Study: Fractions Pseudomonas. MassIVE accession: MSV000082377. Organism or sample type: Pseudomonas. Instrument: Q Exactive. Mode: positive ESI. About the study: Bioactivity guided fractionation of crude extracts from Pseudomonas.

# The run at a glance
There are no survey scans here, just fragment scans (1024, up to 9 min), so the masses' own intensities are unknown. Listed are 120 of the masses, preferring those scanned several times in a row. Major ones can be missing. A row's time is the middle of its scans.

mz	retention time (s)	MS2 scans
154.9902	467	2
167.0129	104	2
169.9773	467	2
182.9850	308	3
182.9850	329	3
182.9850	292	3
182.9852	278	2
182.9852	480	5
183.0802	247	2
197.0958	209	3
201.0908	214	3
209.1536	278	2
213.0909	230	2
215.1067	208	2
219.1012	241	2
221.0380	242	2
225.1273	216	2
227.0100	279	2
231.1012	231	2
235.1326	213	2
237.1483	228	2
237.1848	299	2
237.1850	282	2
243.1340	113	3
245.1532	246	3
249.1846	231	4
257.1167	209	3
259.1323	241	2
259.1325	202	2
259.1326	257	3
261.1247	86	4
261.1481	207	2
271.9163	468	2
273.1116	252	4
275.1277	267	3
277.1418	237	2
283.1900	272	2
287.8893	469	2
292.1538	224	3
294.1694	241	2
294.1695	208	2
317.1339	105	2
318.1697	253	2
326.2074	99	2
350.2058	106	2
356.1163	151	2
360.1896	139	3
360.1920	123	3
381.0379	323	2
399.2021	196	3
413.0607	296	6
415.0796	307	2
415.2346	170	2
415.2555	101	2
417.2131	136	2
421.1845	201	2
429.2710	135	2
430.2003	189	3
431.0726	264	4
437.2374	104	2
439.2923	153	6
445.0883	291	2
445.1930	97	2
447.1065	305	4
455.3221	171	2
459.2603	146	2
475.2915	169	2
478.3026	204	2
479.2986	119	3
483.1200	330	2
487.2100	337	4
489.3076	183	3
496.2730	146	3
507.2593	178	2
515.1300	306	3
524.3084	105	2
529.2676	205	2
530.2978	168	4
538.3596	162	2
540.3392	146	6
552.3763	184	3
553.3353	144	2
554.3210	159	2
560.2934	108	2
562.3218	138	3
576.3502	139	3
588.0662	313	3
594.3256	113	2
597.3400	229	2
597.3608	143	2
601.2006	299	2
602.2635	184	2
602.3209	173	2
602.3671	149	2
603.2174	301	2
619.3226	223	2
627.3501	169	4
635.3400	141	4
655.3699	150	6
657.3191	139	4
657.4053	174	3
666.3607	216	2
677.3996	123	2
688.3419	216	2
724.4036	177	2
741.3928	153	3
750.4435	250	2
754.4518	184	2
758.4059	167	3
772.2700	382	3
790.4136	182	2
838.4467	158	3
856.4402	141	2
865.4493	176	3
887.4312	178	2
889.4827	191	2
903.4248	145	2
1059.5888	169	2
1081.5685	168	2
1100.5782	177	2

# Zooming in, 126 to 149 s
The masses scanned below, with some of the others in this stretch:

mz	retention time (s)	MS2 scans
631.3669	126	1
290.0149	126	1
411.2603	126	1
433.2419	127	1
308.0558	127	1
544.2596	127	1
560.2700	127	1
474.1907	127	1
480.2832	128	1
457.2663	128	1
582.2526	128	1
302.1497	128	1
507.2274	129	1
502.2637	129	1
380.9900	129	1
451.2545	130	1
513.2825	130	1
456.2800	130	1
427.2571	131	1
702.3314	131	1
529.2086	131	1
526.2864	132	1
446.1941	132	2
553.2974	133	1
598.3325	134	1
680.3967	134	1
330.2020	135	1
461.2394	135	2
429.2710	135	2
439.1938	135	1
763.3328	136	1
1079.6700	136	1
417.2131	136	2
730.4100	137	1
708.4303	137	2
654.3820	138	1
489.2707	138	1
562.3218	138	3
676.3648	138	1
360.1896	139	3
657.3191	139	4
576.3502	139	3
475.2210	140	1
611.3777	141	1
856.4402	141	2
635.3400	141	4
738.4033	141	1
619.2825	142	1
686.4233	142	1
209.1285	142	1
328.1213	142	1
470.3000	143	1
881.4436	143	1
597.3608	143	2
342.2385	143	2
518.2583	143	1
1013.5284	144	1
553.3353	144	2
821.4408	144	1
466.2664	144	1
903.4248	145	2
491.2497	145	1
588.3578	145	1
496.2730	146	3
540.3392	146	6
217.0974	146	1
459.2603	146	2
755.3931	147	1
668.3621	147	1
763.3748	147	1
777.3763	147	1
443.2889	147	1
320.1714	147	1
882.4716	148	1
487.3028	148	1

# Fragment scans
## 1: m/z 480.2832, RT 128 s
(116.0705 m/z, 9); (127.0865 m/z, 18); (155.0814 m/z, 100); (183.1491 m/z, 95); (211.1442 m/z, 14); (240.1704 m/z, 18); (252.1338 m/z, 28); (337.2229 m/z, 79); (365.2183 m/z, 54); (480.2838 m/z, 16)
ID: Tentatively CCC(C)C(NC(=O)C1CCCN1C(=O)CNC(=O)C1CCCN1)C(=O)N1CCCC1C(=O)O or a related isomer (C23H37N5O6, [M+H]+). Likely class: Polypeptides.
Peak formulas, by exact mass:
480.2838: precursor
365.2183: C18H29N4O4+ (C5H9NO2 lost)
337.2229: C17H29N4O3+ (C6H9NO3 lost)
252.1338: C12H18N3O3+
240.1704: C12H22N3O2+
211.1442: C11H19N2O2+
183.1491: C10H19N2O+
155.0814: C7H11N2O2+
127.0865: C6H11N2O+
116.0705: C5H10NO2+

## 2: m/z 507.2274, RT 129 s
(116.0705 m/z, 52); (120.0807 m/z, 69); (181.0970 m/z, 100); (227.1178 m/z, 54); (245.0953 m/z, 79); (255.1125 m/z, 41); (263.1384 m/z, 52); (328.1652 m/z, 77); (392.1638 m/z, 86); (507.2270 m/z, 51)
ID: Likely formula C24H34N4O6S ([M+H]+, ion C24H35N4O6S+). Likely class: Polypeptides.
Peak formulas, by exact mass:
507.2270: precursor
392.1638: C19H26N3O4S+ (C5H9NO2 lost)
328.1652: C18H22N3O3+ (C6H13NO3S lost)
263.1384: C14H19N2O3+
181.0970: C9H13N2O2+
120.0807: C8H10N+
116.0705: C5H10NO2+
Chance of each structure for C24H34N4O6S [M+H]+:
CS(=O)CCC(N)C(=O)N1CCCC1C(=O)NC(Cc1ccccc1)C(=O)N1CCCC1C(=O)O (in silico), p=11%
not listed, p=89%

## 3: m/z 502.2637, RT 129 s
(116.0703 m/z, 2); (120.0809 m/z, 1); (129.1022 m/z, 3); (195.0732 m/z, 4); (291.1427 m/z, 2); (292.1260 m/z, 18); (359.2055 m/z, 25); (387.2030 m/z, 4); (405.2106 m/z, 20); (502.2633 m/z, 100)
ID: Appears at about the same time as scan 1, and the two masses fit one molecule, C23H37N5O6, as [M+H]+ there and [M+Na]+ here. So this ion is probably C23H37N5NaO6+.
Peak formulas, by exact mass:
502.2633: precursor
405.2106: C18H30N4NaO5+ (C5H7NO lost)
387.2030: C20H27N4O4+
359.2055: C17H28N4NaO3+ (C6H9NO3 lost)
291.1427: C12H20N4NaO3+
129.1022: C6H13N2O+
120.0809: C8H10N+
116.0703: C5H10NO2+
Chance of each structure for C23H37N5O6 [M+Na]+:
CCC(C)C(NC(=O)C1CCCN1C(=O)CNC(=O)C1CCCN1)C(=O)N1CCCC1C(=O)O, p=18%
not listed, p=82%

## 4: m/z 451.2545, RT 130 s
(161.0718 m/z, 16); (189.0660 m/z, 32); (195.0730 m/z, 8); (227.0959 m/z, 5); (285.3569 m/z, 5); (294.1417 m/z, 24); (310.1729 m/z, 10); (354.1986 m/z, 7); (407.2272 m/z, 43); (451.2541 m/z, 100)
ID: Tentative composition C20H36N4NaO6+. Another ion of the same compound would help confirm this.
Peak formulas, by exact mass:
451.2541: precursor
354.1986: C15H29N3NaO5+ (C5H7NO lost)
310.1729: C13H25N3NaO4+ (C7H11NO2 lost)
294.1417: C12H21N3NaO4+ (C8H15NO2 lost)
189.0660: C10H9N2O2+
161.0718: C9H9N2O+

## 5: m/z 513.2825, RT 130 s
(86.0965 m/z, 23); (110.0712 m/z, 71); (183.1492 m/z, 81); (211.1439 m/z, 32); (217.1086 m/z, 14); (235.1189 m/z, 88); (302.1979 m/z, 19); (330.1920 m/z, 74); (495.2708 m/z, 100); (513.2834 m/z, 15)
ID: Likely formula C26H36N6O5 ([M+H]+, ion C26H37N6O5+). Likely class: Polypeptides.
Peak formulas, by exact mass:
513.2834: precursor
495.2708: C26H35N6O4+ (H2O lost)
330.1920: C17H24N5O2+ (C9H13NO3 lost)
302.1979: C16H24N5O+
235.1189: C11H15N4O2+
217.1086: C11H13N4O+
211.1439: C11H19N2O2+
183.1492: C10H19N2O+
110.0712: C5H8N3+
86.0965: C5H12N+
Chance of each structure for C26H36N6O5 [M+H]+:
CC(C)CC(NC(=O)C1CCCN1C(=O)C(N)Cc1cnc[nH]1)C(=O)NC(Cc1ccccc1)C(=O)O (in silico), p=5%
CCC(C)C(NC(=O)C1CCCN1C(=O)C(N)Cc1cnc[nH]1)C(=O)NC(Cc1ccccc1)C(=O)O (in silico), p=4%
CC(C)CC(N)C(=O)N1CCCC1C(=O)NC(Cc1cnc[nH]1)C(=O)NC(Cc1ccccc1)C(=O)O (in silico), p=3%
not listed, p=88%

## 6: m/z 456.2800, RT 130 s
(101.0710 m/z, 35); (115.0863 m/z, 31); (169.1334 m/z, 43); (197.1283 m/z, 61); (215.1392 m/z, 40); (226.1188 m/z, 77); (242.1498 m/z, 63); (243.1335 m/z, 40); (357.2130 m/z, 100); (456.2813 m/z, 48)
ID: Likely formula C21H37N5O6 ([M+H]+, ion C21H38N5O6+).
Peak formulas, by exact mass:
456.2813: precursor
357.2130: C16H29N4O5+ (C5H9NO lost)
243.1335: C11H19N2O4+
242.1498: C11H20N3O3+
226.1188: C10H16N3O3+
215.1392: C10H19N2O3+
197.1283: C10H17N2O2+
169.1334: C9H17N2O+
115.0863: C5H11N2O+
101.0710: C4H9N2O+
Chance of each structure for C21H37N5O6 [M+H]+:
CC(C)CC(NC(=O)C(CCC(N)=O)NC(=O)C1CCCN1C(=O)C(N)C(C)C)C(=O)O (in silico), p=15%
CCC(C)C(NC(=O)C(CCC(N)=O)NC(=O)C1CCCN1C(=O)C(N)C(C)C)C(=O)O (in silico), p=5%
not listed, p=80%

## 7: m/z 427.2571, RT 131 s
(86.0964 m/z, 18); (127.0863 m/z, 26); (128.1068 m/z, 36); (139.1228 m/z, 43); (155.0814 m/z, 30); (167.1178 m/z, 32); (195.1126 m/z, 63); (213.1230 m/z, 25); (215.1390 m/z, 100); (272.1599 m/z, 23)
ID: Likely formula C20H34N4O6 ([M+H]+, ion C20H35N4O6+).
Peak formulas, by exact mass:
272.1599: C12H22N3O4+ (C8H13NO2 lost)
215.1390: C10H19N2O3+
213.1230: C10H17N2O3+
195.1126: C10H15N2O2+
167.1178: C9H15N2O+
155.0814: C7H11N2O2+
139.1228: C8H15N2+
128.1068: C7H14NO+
127.0863: C6H11N2O+
86.0964: C5H12N+

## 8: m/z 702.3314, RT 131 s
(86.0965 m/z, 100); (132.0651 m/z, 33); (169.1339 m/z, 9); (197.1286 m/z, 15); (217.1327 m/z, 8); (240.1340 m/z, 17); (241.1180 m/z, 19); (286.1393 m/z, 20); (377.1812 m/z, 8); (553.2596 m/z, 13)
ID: Likely formula C29H47N7O13 ([M+H]+, ion C29H48N7O13+).
Peak formulas, by exact mass:
286.1393: C12H20N3O5+
241.1180: C11H17N2O4+
240.1340: C11H18N3O3+
217.1327: C13H17N2O+
197.1286: C10H17N2O2+
169.1339: C9H17N2O+
132.0651: C5H10NO3+
86.0965: C5H12N+

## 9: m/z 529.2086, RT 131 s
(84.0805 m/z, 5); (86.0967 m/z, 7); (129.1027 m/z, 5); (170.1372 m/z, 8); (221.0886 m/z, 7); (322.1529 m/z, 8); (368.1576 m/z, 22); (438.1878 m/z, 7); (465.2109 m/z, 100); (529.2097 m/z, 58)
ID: Elutes with scan 2, and together they fit one molecule, C24H34N4O6S, as [M+H]+ there and [M+Na]+ here. That would make the ion C24H34N4NaO6S+.
Peak formulas, by exact mass:
529.2097: precursor
465.2109: C23H30N4NaO5+ (CH4OS lost)
438.1878: C23H29NNaO6+ (CH5N3S lost)
368.1576: C18H23N3NaO4+ (C6H11NO2S lost)
322.1529: C17H21N3NaO2+
129.1027: C6H13N2O+
86.0967: C5H12N+
84.0805: C5H10N+

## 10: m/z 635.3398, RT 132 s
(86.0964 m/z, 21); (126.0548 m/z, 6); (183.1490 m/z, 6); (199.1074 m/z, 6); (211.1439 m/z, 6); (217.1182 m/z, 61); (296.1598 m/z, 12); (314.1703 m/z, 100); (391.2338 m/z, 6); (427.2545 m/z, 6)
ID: Likely formula C30H46N6O9 ([M+H]+, ion C30H47N6O9+). Likely class: Polypeptides.
Peak formulas, by exact mass:
427.2545: C20H35N4O6+
314.1703: C14H24N3O5+
296.1598: C14H22N3O4+
217.1182: C9H17N2O4+
211.1439: C11H19N2O2+
199.1074: C9H15N2O3+
183.1490: C10H19N2O+
126.0548: C6H8NO2+
86.0964: C5H12N+
Chance of each structure for C30H46N6O9 [M+H]+:
CC(C)CC(NC(=O)C1CCCN1C(=O)C1CCC(=O)N1)C(=O)N1CCCC1C(=O)N1CCCC1C(=O)NC(C(=O)O)C(C)O (in silico), p=13%
CCC(C)C(NC(=O)C1CCCN1C(=O)C1CCC(=O)N1)C(=O)N1CCCC1C(=O)N1CCCC1C(=O)NC(C(=O)O)C(C)O (in silico), p=3%
not listed, p=84%

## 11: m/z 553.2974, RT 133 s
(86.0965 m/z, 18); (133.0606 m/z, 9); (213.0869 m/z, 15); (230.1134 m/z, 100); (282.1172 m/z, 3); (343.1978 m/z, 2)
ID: Ion formula C25H41N6O8+; adduct and structure open.
Peak formulas, by exact mass:
230.1134: C9H16N3O4+
213.0869: C9H13N2O4+
133.0606: C4H9N2O3+
86.0965: C5H12N+

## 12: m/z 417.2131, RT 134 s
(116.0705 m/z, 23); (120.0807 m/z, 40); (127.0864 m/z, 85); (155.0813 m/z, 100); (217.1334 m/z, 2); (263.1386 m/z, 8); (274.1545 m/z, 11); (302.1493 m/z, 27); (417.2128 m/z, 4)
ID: Likely formula C21H28N4O5 ([M+H]+, ion C21H29N4O5+). Likely class: Polypeptides.
Peak formulas, by exact mass:
417.2128: precursor
302.1493: C16H20N3O3+ (C5H9NO2 lost)
274.1545: C15H20N3O2+ (C6H9NO3 lost)
263.1386: C14H19N2O3+ (C7H10N2O2 lost)
155.0813: C7H11N2O2+
127.0864: C6H11N2O+
120.0807: C8H10N+
116.0705: C5H10NO2+
Chance of each structure for C21H28N4O5 [M+H]+:
NCC(=O)N1CCCC1C(=O)NC(Cc1ccccc1)C(=O)N1CCCC1C(=O)O (in silico), p=21%
not listed, p=79%

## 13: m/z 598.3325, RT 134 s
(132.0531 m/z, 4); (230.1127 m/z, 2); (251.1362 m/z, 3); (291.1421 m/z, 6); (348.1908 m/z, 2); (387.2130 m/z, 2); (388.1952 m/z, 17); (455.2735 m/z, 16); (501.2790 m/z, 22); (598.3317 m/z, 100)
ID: Likely formula C28H45N7O6 ([M+Na]+, ion C28H45N7NaO6+). Likely class: Polypeptides.
Peak formulas, by exact mass:
598.3317: precursor
455.2735: C22H36N6NaO3+ (C6H9NO3 lost)
251.1362: C11H20N2NaO3+
132.0531: C5H7N3Na+

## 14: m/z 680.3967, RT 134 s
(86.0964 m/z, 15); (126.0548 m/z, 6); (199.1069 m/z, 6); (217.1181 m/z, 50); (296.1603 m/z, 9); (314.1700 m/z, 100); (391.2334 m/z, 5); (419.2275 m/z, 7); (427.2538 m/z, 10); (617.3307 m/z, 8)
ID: By mass alone: 126.0548 C6H8NO2+, 86.0964 C5H12N+. Formula: undetermined. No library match.

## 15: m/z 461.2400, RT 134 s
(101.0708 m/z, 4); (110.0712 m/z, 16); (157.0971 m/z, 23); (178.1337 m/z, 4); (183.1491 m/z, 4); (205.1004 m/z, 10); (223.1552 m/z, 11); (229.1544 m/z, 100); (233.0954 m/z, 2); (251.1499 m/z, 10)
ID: Tentative composition C23H33N4O6+. Likely class: Polypeptides. A better scan would help confirm this.
Peak formulas, by exact mass:
229.1544: C11H21N2O3+
223.1552: C11H19N4O+
205.1004: C16H13+
178.1337: C10H16N3+
157.0971: C7H13N2O2+
110.0712: C5H8N3+
101.0708: C4H9N2O+

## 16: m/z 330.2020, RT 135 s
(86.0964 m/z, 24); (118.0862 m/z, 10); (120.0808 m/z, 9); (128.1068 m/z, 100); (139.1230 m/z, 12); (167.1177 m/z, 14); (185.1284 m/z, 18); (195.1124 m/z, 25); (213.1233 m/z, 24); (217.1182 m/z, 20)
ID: Likely formula C15H27N3O5 ([M+H]+, ion C15H28N3O5+).
Peak formulas, by exact mass:
217.1182: C9H17N2O4+ (C6H11NO lost)
213.1233: C10H17N2O3+ (C5H11NO2 lost)
195.1124: C10H15N2O2+ (C5H13NO3 lost)
185.1284: C9H17N2O2+ (C6H11NO3 lost)
167.1177: C9H15N2O+ (C6H13NO4 lost)
139.1230: C8H15N2+ (C7H13NO5 lost)
128.1068: C7H14NO+
120.0808: C8H10N+
118.0862: C5H12NO2+
86.0964: C5H12N+

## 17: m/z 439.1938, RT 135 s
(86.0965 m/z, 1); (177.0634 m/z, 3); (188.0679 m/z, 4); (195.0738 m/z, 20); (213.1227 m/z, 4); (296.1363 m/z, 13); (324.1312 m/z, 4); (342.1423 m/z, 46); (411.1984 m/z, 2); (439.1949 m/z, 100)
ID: Appears at about the same time as scan 12, and the two masses fit one molecule, C21H28N4O5, as [M+H]+ there and [M+Na]+ here. The ion is then C21H28N4NaO5+.
Peak formulas, by exact mass:
439.1949: precursor
411.1984: C20H28N4NaO4+ (CO lost)
342.1423: C16H21N3NaO4+ (C5H7NO lost)
324.1312: C16H19N3NaO3+ (C5H9NO2 lost)
296.1363: C15H19N3NaO2+ (C6H9NO3 lost)
213.1227: C10H17N2O3+
195.0738: C7H12N2NaO3+
188.0679: C9H11NNaO2+
177.0634: C7H10N2NaO2+
Chance of each structure for C21H28N4O5 [M+Na]+:
NCC(=O)N1CCCC1C(=O)NC(Cc1ccccc1)C(=O)N1CCCC1C(=O)O (in silico), p=16%
not listed, p=84%

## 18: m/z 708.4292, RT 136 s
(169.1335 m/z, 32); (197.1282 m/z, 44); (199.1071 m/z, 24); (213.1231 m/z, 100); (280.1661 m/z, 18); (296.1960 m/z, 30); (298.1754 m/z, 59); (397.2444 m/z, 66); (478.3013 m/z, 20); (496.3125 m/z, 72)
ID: [M+H]+ of C34H57N7O9; probably CC(C)C(NC(=O)C(NC(=O)C1CCCN1C(=O)C(N)C(C)O)C(C)C)C(=O)NC(C(=O)N1CCCC1C(=O)N1CCCC1C(=O)O)C(C)C or a near isomer.
Peak formulas, by exact mass:
496.3125: C24H42N5O6+
298.1754: C14H24N3O4+
296.1960: C15H26N3O3+
280.1661: C14H22N3O3+
213.1231: C10H17N2O3+
199.1071: C9H15N2O3+
197.1282: C10H17N2O2+
169.1335: C9H17N2O+

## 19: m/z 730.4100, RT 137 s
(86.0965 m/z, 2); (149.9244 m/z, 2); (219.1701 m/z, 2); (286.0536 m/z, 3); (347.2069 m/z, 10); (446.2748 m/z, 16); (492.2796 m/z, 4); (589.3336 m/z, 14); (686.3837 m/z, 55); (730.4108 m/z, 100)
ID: Elutes with scan 18, and together they fit one molecule, C34H57N7O9, as [M+H]+ there and [M+Na]+ here. [M+Na]+ of C34H57N7O9; probably CC(C)C(NC(=O)C(NC(=O)C1CCCN1C(=O)C(N)C(C)O)C(C)C)C(=O)NC(C(=O)N1CCCC1C(=O)N1CCCC1C(=O)O)C(C)C or a near isomer. Likely class: Polypeptides. Another ion of the same compound would help confirm this.
Peak formulas, by exact mass:
730.4108: precursor
219.1701: C10H23N2O3+
86.0965: C5H12N+

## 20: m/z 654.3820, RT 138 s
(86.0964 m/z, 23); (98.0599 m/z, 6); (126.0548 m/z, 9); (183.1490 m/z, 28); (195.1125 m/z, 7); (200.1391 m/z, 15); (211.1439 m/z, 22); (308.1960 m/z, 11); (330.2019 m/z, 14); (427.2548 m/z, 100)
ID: Tentatively CCC(C)C(NC(=O)C(N)CC(N)=O)C(=O)N1CCCC1C(=O)N1CCCC1C(=O)NC(CC(C)C)C(=O)NC(C(=O)O)C(C)O or a related isomer (C30H51N7O9, [M+H]+).
Peak formulas, by exact mass:
427.2548: C20H35N4O6+
308.1960: C16H26N3O3+
211.1439: C11H19N2O2+
200.1391: C9H18N3O2+
195.1125: C10H15N2O2+
183.1490: C10H19N2O+
126.0548: C6H8NO2+
98.0599: C5H8NO+
86.0964: C5H12N+

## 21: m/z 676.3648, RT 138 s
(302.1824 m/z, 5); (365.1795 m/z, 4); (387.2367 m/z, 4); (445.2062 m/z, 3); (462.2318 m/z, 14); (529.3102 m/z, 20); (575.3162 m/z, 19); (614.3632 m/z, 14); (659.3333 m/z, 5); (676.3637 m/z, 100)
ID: Elutes with scan 20, and together they fit one molecule, C30H51N7O9, as [M+H]+ there and [M+Na]+ here. Tentatively CCC(C)C(NC(=O)C(N)CC(N)=O)C(=O)N1CCCC1C(=O)N1CCCC1C(=O)NC(CC(C)C)C(=O)NC(C(=O)O)C(C)O or a related isomer (C30H51N7O9, [M+Na]+). Likely class: Polypeptides.
Peak formulas, by exact mass:
676.3637: precursor
614.3632: C29H49N7NaO6+ (CH2O3 lost)

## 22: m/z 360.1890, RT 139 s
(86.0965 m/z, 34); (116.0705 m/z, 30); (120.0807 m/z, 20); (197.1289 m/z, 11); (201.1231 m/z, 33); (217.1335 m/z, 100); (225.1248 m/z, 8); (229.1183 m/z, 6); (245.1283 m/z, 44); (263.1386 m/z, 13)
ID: Tentative composition C19H26N3O4+.
Peak formulas, by exact mass:
263.1386: C14H19N2O3+ (C5H7NO lost)
245.1283: C14H17N2O2+ (C5H9NO2 lost)
229.1183: C10H17N2O4+ (C9H9N lost)
217.1335: C13H17N2O+ (C6H9NO3 lost)
201.1231: C9H17N2O3+ (C10H9NO lost)
197.1289: C10H17N2O2+ (C9H9NO2 lost)
120.0807: C8H10N+
116.0705: C5H10NO2+
86.0965: C5H12N+

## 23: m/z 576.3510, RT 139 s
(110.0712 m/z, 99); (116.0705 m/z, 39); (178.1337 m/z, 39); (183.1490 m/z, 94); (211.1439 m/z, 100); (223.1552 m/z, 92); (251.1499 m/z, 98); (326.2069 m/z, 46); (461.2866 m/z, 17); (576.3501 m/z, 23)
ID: Likely formula C28H45N7O6 ([M+H]+, ion C28H46N7O6+). Likely class: Polypeptides.
Peak formulas, by exact mass:
576.3501: precursor
461.2866: C23H37N6O4+ (C5H9NO2 lost)
223.1552: C11H19N4O+
211.1439: C11H19N2O2+
183.1490: C10H19N2O+
178.1337: C10H16N3+
116.0705: C5H10NO2+
110.0712: C5H8N3+

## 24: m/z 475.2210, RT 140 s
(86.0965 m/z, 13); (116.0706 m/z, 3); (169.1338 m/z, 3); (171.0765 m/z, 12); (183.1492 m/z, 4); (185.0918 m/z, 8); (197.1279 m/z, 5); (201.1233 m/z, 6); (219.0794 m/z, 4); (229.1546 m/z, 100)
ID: Ion formula C20H35N4O7S+; adduct and structure open.
Peak formulas, by exact mass:
229.1546: C11H21N2O3+
201.1233: C9H17N2O3+
197.1279: C10H17N2O2+
185.0918: C8H13N2O3+
171.0765: C7H11N2O3+
86.0965: C5H12N+

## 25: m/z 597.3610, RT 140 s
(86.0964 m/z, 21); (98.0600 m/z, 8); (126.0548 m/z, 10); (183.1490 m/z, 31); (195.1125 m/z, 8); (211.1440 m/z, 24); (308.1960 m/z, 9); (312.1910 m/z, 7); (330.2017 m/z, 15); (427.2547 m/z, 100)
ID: Likely formula C28H48N6O8 ([M+H]+, ion C28H49N6O8+). Likely class: Polypeptides.
Peak formulas, by exact mass:
427.2547: C20H35N4O6+ (C8H14N2O2 lost)
330.2017: C15H28N3O5+
312.1910: C15H26N3O4+
308.1960: C16H26N3O3+
211.1440: C11H19N2O2+
195.1125: C10H15N2O2+
183.1490: C10H19N2O+
126.0548: C6H8NO2+
98.0600: C5H8NO+
86.0964: C5H12N+

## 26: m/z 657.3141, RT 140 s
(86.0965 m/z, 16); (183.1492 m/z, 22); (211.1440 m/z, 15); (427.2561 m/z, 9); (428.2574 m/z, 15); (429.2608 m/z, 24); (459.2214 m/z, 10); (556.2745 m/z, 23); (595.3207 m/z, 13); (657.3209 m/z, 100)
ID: By mass alone: 86.0965 C5H12N+. Often a marker: 86.0965 (leucine or isoleucine immonium); isomers are possible. Formula: undetermined. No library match.

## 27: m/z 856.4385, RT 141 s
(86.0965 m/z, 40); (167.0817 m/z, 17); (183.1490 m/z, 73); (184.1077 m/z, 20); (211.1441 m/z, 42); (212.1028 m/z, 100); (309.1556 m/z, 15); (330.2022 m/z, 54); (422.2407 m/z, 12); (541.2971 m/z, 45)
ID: Tentative composition C37H62N9O14+.
Peak formulas, by exact mass:
212.1028: C9H14N3O3+
211.1441: C11H19N2O2+
184.1077: C8H14N3O2+
183.1490: C10H19N2O+
167.0817: C8H11N2O2+
86.0965: C5H12N+

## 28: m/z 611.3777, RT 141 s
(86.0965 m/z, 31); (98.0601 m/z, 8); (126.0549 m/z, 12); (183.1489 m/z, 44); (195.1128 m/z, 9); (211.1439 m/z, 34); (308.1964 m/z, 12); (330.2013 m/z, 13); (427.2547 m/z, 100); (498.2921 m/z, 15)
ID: Likely formula C29H50N6O8 ([M+H]+, ion C29H51N6O8+).
Peak formulas, by exact mass:
498.2921: C23H40N5O7+ (C6H11NO lost)
427.2547: C20H35N4O6+ (C9H16N2O2 lost)
330.2013: C15H28N3O5+
308.1964: C16H26N3O3+
211.1439: C11H19N2O2+
195.1128: C10H15N2O2+
183.1489: C10H19N2O+
126.0549: C6H8NO2+
98.0601: C5H8NO+
86.0965: C5H12N+

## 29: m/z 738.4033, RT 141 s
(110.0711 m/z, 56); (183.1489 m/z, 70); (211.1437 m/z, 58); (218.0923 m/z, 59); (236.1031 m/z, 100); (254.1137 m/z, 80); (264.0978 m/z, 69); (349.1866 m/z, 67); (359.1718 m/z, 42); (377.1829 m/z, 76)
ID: By mass alone: 110.0711 C5H8N3+. Often a marker: 110.0711 (histidine immonium); isomers are possible. Formula: undetermined. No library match.

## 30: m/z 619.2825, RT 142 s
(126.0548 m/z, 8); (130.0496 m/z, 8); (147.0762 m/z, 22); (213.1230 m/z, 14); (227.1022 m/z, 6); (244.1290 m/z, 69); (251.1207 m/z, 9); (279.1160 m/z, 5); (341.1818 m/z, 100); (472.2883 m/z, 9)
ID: By mass alone: 147.0762 C5H11N2O3+, 130.0496 C5H8NO3+, 126.0548 C6H8NO2+. Formula: undetermined. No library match.

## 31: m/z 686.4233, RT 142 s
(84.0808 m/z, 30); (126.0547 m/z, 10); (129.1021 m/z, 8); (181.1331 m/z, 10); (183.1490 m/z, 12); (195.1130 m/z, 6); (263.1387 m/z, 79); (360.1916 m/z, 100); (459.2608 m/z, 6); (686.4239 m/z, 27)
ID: By mass alone: 84.0808 C5H10N+. Often a marker: 84.0808 (lysine or pipecolate immonium); isomers are possible. Formula: undetermined. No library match.

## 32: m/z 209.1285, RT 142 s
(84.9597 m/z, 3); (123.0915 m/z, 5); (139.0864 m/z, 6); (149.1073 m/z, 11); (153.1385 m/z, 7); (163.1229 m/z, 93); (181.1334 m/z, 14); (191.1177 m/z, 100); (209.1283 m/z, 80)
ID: Ion formula C11H17N2O2+; adduct and structure open.
Peak formulas, by exact mass:
209.1283: precursor
191.1177: C11H15N2O+ (H2O lost)
181.1334: C10H17N2O+ (CO lost)
163.1229: C10H15N2+ (CH2O2 lost)
153.1385: C9H17N2+ (C2O2 lost)
149.1073: C9H13N2+ (C2H4O2 lost)
139.0864: C7H11N2O+ (C4H6O lost)
123.0915: C7H11N2+ (C4H6O2 lost)

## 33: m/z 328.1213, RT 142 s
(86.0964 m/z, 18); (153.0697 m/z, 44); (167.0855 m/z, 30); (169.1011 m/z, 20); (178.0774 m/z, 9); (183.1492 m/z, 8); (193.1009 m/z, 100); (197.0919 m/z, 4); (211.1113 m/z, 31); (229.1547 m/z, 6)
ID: By mass alone: 169.1011 C13H13+, 86.0964 C5H12N+. Often a marker: 86.0964 (leucine or isoleucine immonium); isomers are possible. Formula: undetermined. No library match.

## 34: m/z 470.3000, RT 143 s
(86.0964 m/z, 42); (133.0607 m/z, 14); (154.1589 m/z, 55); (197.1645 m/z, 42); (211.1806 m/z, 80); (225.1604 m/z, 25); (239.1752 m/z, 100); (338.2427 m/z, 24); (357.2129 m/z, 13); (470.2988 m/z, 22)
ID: By mass alone: 154.1589 C10H20N+, 86.0964 C5H12N+. Often a marker: 86.0964 (leucine or isoleucine immonium); isomers are possible. Ranked ion formulas (unconfirmed): C27H40N3O4+, score 0.48. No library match.

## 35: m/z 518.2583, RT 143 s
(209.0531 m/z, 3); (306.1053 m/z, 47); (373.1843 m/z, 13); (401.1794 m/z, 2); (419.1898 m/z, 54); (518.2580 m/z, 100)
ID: Likely formula C23H37N5O7 ([M+Na]+, ion C23H37N5NaO7+). Likely class: Polypeptides.
Peak formulas, by exact mass:
518.2580: precursor
419.1898: C18H28N4NaO6+ (C5H9NO lost)
373.1843: C17H26N4NaO4+ (C6H11NO3 lost)
209.0531: C7H10N2NaO4+
Chance of each structure for C23H37N5O7 [M+Na]+:
CCC(C)C(NC(=O)C1CCCN1C(=O)CNC(=O)C1CCC(=O)N1)C(=O)NC(C(=O)O)C(C)C (in silico), p=15%
CC(C)CC(NC(=O)C1CCCN1C(=O)CNC(=O)C1CCC(=O)N1)C(=O)NC(C(=O)O)C(C)C (in silico), p=7%
not listed, p=78%

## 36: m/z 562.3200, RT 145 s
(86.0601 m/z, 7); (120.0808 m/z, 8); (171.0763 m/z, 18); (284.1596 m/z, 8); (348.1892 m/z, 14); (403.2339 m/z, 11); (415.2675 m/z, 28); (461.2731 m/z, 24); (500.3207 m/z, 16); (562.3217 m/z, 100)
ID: Tentatively CCC(C)C(N)C(=O)N1CCCC1C(=O)N1CCCC1C(=O)NC(CC(C)C)C(=O)NC(C(=O)O)C(C)O or a related isomer (C26H45N5O7, [M+Na]+). Likely class: Polypeptides.
Peak formulas, by exact mass:
562.3217: precursor
500.3207: C25H43N5NaO4+ (CH2O3 lost)
284.1596: C13H22N3O4+
171.0763: C7H11N2O3+
120.0808: C8H10N+
86.0601: C4H8NO+
Chance of each structure for C26H45N5O7 [M+Na]+:
CCC(C)C(N)C(=O)N1CCCC1C(=O)N1CCCC1C(=O)NC(CC(C)C)C(=O)NC(C(=O)O)C(C)O, p=25%
CCC(C)C(N)C(=O)N1CCCC1C(=O)N1CCCC1C(=O)NC(C(=O)NC(C(=O)O)C(C)O)C(C)CC (in silico), p=5%
CC(C)CC(N)C(=O)N1CCCC1C(=O)N1CCCC1C(=O)NC(CC(C)C)C(=O)NC(C(=O)O)C(C)O (in silico), p=3%
CCC(C)C(NC(=O)C1CCCN1C(=O)C1CCCN1C(=O)C(N)CC(C)C)C(=O)NC(C(=O)O)C(C)O (in silico), p=3%
not listed, p=64%

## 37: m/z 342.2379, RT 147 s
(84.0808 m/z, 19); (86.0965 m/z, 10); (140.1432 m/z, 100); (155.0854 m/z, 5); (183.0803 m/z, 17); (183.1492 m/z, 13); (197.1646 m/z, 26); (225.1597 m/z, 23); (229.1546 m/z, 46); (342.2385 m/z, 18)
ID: Likely formula C17H31N3O4 ([M+H]+, ion C17H32N3O4+). Likely class: Carboxylic acids and derivatives.
Peak formulas, by exact mass:
342.2385: precursor
229.1546: C11H21N2O3+ (C6H11NO lost)
225.1597: C12H21N2O2+ (C5H11NO2 lost)
197.1646: C11H21N2O+ (C6H11NO3 lost)
183.1492: C10H19N2O+ (C7H13NO3 lost)
183.0803: C13H11O+
155.0854: C12H11+
140.1432: C9H18N+
86.0965: C5H12N+
84.0808: C5H10N+

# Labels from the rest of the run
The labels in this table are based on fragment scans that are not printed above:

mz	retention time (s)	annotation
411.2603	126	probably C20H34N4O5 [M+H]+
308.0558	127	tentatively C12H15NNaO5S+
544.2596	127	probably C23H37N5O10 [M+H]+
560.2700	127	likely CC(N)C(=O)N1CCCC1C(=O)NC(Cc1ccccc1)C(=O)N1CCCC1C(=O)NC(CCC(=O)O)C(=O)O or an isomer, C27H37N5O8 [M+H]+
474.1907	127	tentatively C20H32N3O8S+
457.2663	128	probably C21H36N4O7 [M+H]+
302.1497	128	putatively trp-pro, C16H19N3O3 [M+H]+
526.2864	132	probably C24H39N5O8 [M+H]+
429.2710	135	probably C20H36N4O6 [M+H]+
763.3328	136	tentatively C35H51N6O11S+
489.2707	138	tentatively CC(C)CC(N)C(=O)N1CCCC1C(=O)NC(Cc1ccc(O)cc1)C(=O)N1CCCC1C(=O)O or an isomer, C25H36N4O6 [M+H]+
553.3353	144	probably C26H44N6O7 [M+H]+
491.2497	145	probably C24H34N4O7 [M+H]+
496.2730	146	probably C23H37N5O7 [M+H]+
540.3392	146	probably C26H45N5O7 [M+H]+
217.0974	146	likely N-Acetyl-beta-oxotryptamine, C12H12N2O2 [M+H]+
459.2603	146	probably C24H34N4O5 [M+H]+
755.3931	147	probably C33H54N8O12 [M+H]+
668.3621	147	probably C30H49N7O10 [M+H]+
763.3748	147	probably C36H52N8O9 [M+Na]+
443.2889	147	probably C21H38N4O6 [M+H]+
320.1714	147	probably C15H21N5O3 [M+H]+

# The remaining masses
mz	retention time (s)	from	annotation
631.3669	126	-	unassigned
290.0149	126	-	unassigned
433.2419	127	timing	probably [M+Na]+ of the molecule that gives 411.2603 (C20H34N4O5)
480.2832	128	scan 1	tentatively CCC(C)C(NC(=O)C1CCCN1C(=O)CNC(=O)C1CCCN1)C(=O)N1CCCC1C(=O)O or an isomer, C23H37N5O6 [M+H]+
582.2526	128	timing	probably [M+Na]+ of the molecule that gives 560.2700 (C27H37N5O8)
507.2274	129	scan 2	probably C24H34N4O6S [M+H]+
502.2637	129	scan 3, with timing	probably [M+Na]+ of the molecule that gives 480.2832 (C23H37N5O6)
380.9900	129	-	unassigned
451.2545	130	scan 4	tentatively C20H36N4NaO6+
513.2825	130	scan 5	probably C26H36N6O5 [M+H]+
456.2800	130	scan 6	probably C21H37N5O6 [M+H]+
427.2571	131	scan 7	probably C20H34N4O6 [M+H]+
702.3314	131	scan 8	probably C29H47N7O13 [M+H]+
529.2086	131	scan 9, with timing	probably [M+Na]+ of the molecule that gives 507.2274 (C24H34N4O6S)
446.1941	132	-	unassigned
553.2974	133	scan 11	C25H41N6O8+
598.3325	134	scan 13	probably C28H45N7O6 [M+Na]+
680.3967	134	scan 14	unassigned
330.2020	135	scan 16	probably C15H27N3O5 [M+H]+
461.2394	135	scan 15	tentatively C23H33N4O6+
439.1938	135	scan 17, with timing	probably [M+Na]+ of the molecule that gives 417.2131 (C21H28N4O5)
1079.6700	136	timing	probably [2M+H]+ of the molecule that gives 562.3218 (C26H45N5O7)
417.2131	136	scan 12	probably C21H28N4O5 [M+H]+
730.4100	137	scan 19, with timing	probably [M+Na]+ of the molecule that gives 708.4303 (C34H57N7O9)
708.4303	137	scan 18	likely CC(C)C(NC(=O)C(NC(=O)C1CCCN1C(=O)C(N)C(C)O)C(C)C)C(=O)NC(C(=O)N1CCCC1C(=O)N1CCCC1C(=O)O)C(C)C or an isomer, C34H57N7O9 [M+H]+
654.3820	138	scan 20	tentatively CCC(C)C(NC(=O)C(N)CC(N)=O)C(=O)N1CCCC1C(=O)N1CCCC1C(=O)NC(CC(C)C)C(=O)NC(C(=O)O)C(C)O or an isomer, C30H51N7O9 [M+H]+
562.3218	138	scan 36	tentatively CCC(C)C(N)C(=O)N1CCCC1C(=O)N1CCCC1C(=O)NC(CC(C)C)C(=O)NC(C(=O)O)C(C)O or an isomer, C26H45N5O7 [M+Na]+
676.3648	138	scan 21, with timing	probably [M+Na]+ of the molecule that gives 654.3820 (C30H51N7O9)
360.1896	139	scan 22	tentatively C19H26N3O4+
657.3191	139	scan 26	unassigned
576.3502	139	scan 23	probably C28H45N7O6 [M+H]+
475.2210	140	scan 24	C20H35N4O7S+
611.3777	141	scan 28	probably C29H50N6O8 [M+H]+
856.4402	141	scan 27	tentatively C37H62N9O14+
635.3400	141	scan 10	probably C30H46N6O9 [M+H]+
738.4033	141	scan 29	unassigned
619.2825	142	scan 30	unassigned
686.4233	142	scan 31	unassigned
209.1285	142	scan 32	C11H17N2O2+
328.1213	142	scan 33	unassigned
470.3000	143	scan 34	unassigned
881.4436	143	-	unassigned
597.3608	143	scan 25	probably C28H48N6O8 [M+H]+
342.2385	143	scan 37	probably C17H31N3O4 [M+H]+
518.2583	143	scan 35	probably C23H37N5O7 [M+Na]+
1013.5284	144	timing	probably [2M+Na]+ of the molecule that gives 518.2583 (C23H37N5O7)
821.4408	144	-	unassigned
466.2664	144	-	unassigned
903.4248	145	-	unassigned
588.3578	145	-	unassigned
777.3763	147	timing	probably [M+Na]+ of the molecule that gives 755.3931 (C33H54N8O12)
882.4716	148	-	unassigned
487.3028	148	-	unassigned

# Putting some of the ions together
- At 126 s, 2 masses probably come from one molecule, C20H34N4O5: 411.2603 [M+H]+ and 433.2419 [M+Na]+.
- At 127 s, 2 masses probably come from one molecule, likely CC(N)C(=O)N1CCCC1C(=O)NC(Cc1ccccc1)C(=O)N1CCCC1C(=O)NC(CCC(=O)O)C(=O)O or an isomer (C27H37N5O8): 560.2700 [M+H]+ and 582.2526 [M+Na]+.
- At 128 s, 2 masses probably come from one molecule, tentatively CCC(C)C(NC(=O)C1CCCN1C(=O)CNC(=O)C1CCCN1)C(=O)N1CCCC1C(=O)O or an isomer (C23H37N5O6): 480.2832 [M+H]+ and 502.2637 [M+Na]+.
- At 129 s, 2 masses probably come from one molecule, C24H34N4O6S: 507.2274 [M+H]+ and 529.2086 [M+Na]+.
- At 136 s, 2 masses probably come from one molecule, C21H28N4O5: 417.2131 [M+H]+ and 439.1938 [M+Na]+.
- At 137 s, 2 masses probably come from one molecule, likely CC(C)C(NC(=O)C(NC(=O)C1CCCN1C(=O)C(N)C(C)O)C(C)C)C(=O)NC(C(=O)N1CCCC1C(=O)N1CCCC1C(=O)O)C(C)C or an isomer (C34H57N7O9): 708.4303 [M+H]+ and 730.4100 [M+Na]+.
- At 138 s, 2 masses probably come from one molecule, tentatively CCC(C)C(NC(=O)C(N)CC(N)=O)C(=O)N1CCCC1C(=O)N1CCCC1C(=O)NC(CC(C)C)C(=O)NC(C(=O)O)C(C)O or an isomer (C30H51N7O9): 654.3820 [M+H]+ and 676.3648 [M+Na]+.
- At 138 s, 2 masses probably come from one molecule, tentatively CCC(C)C(N)C(=O)N1CCCC1C(=O)N1CCCC1C(=O)NC(CC(C)C)C(=O)NC(C(=O)O)C(C)O or an isomer (C26H45N5O7): 562.3218 [M+Na]+ and 1079.6700 [2M+H]+.
- At 143 s, 2 masses probably come from one molecule, C23H37N5O7: 518.2583 [M+Na]+ and 1013.5284 [2M+Na]+.
- At 147 s, 2 masses probably come from one molecule, C33H54N8O12: 755.3931 [M+H]+ and 777.3763 [M+Na]+.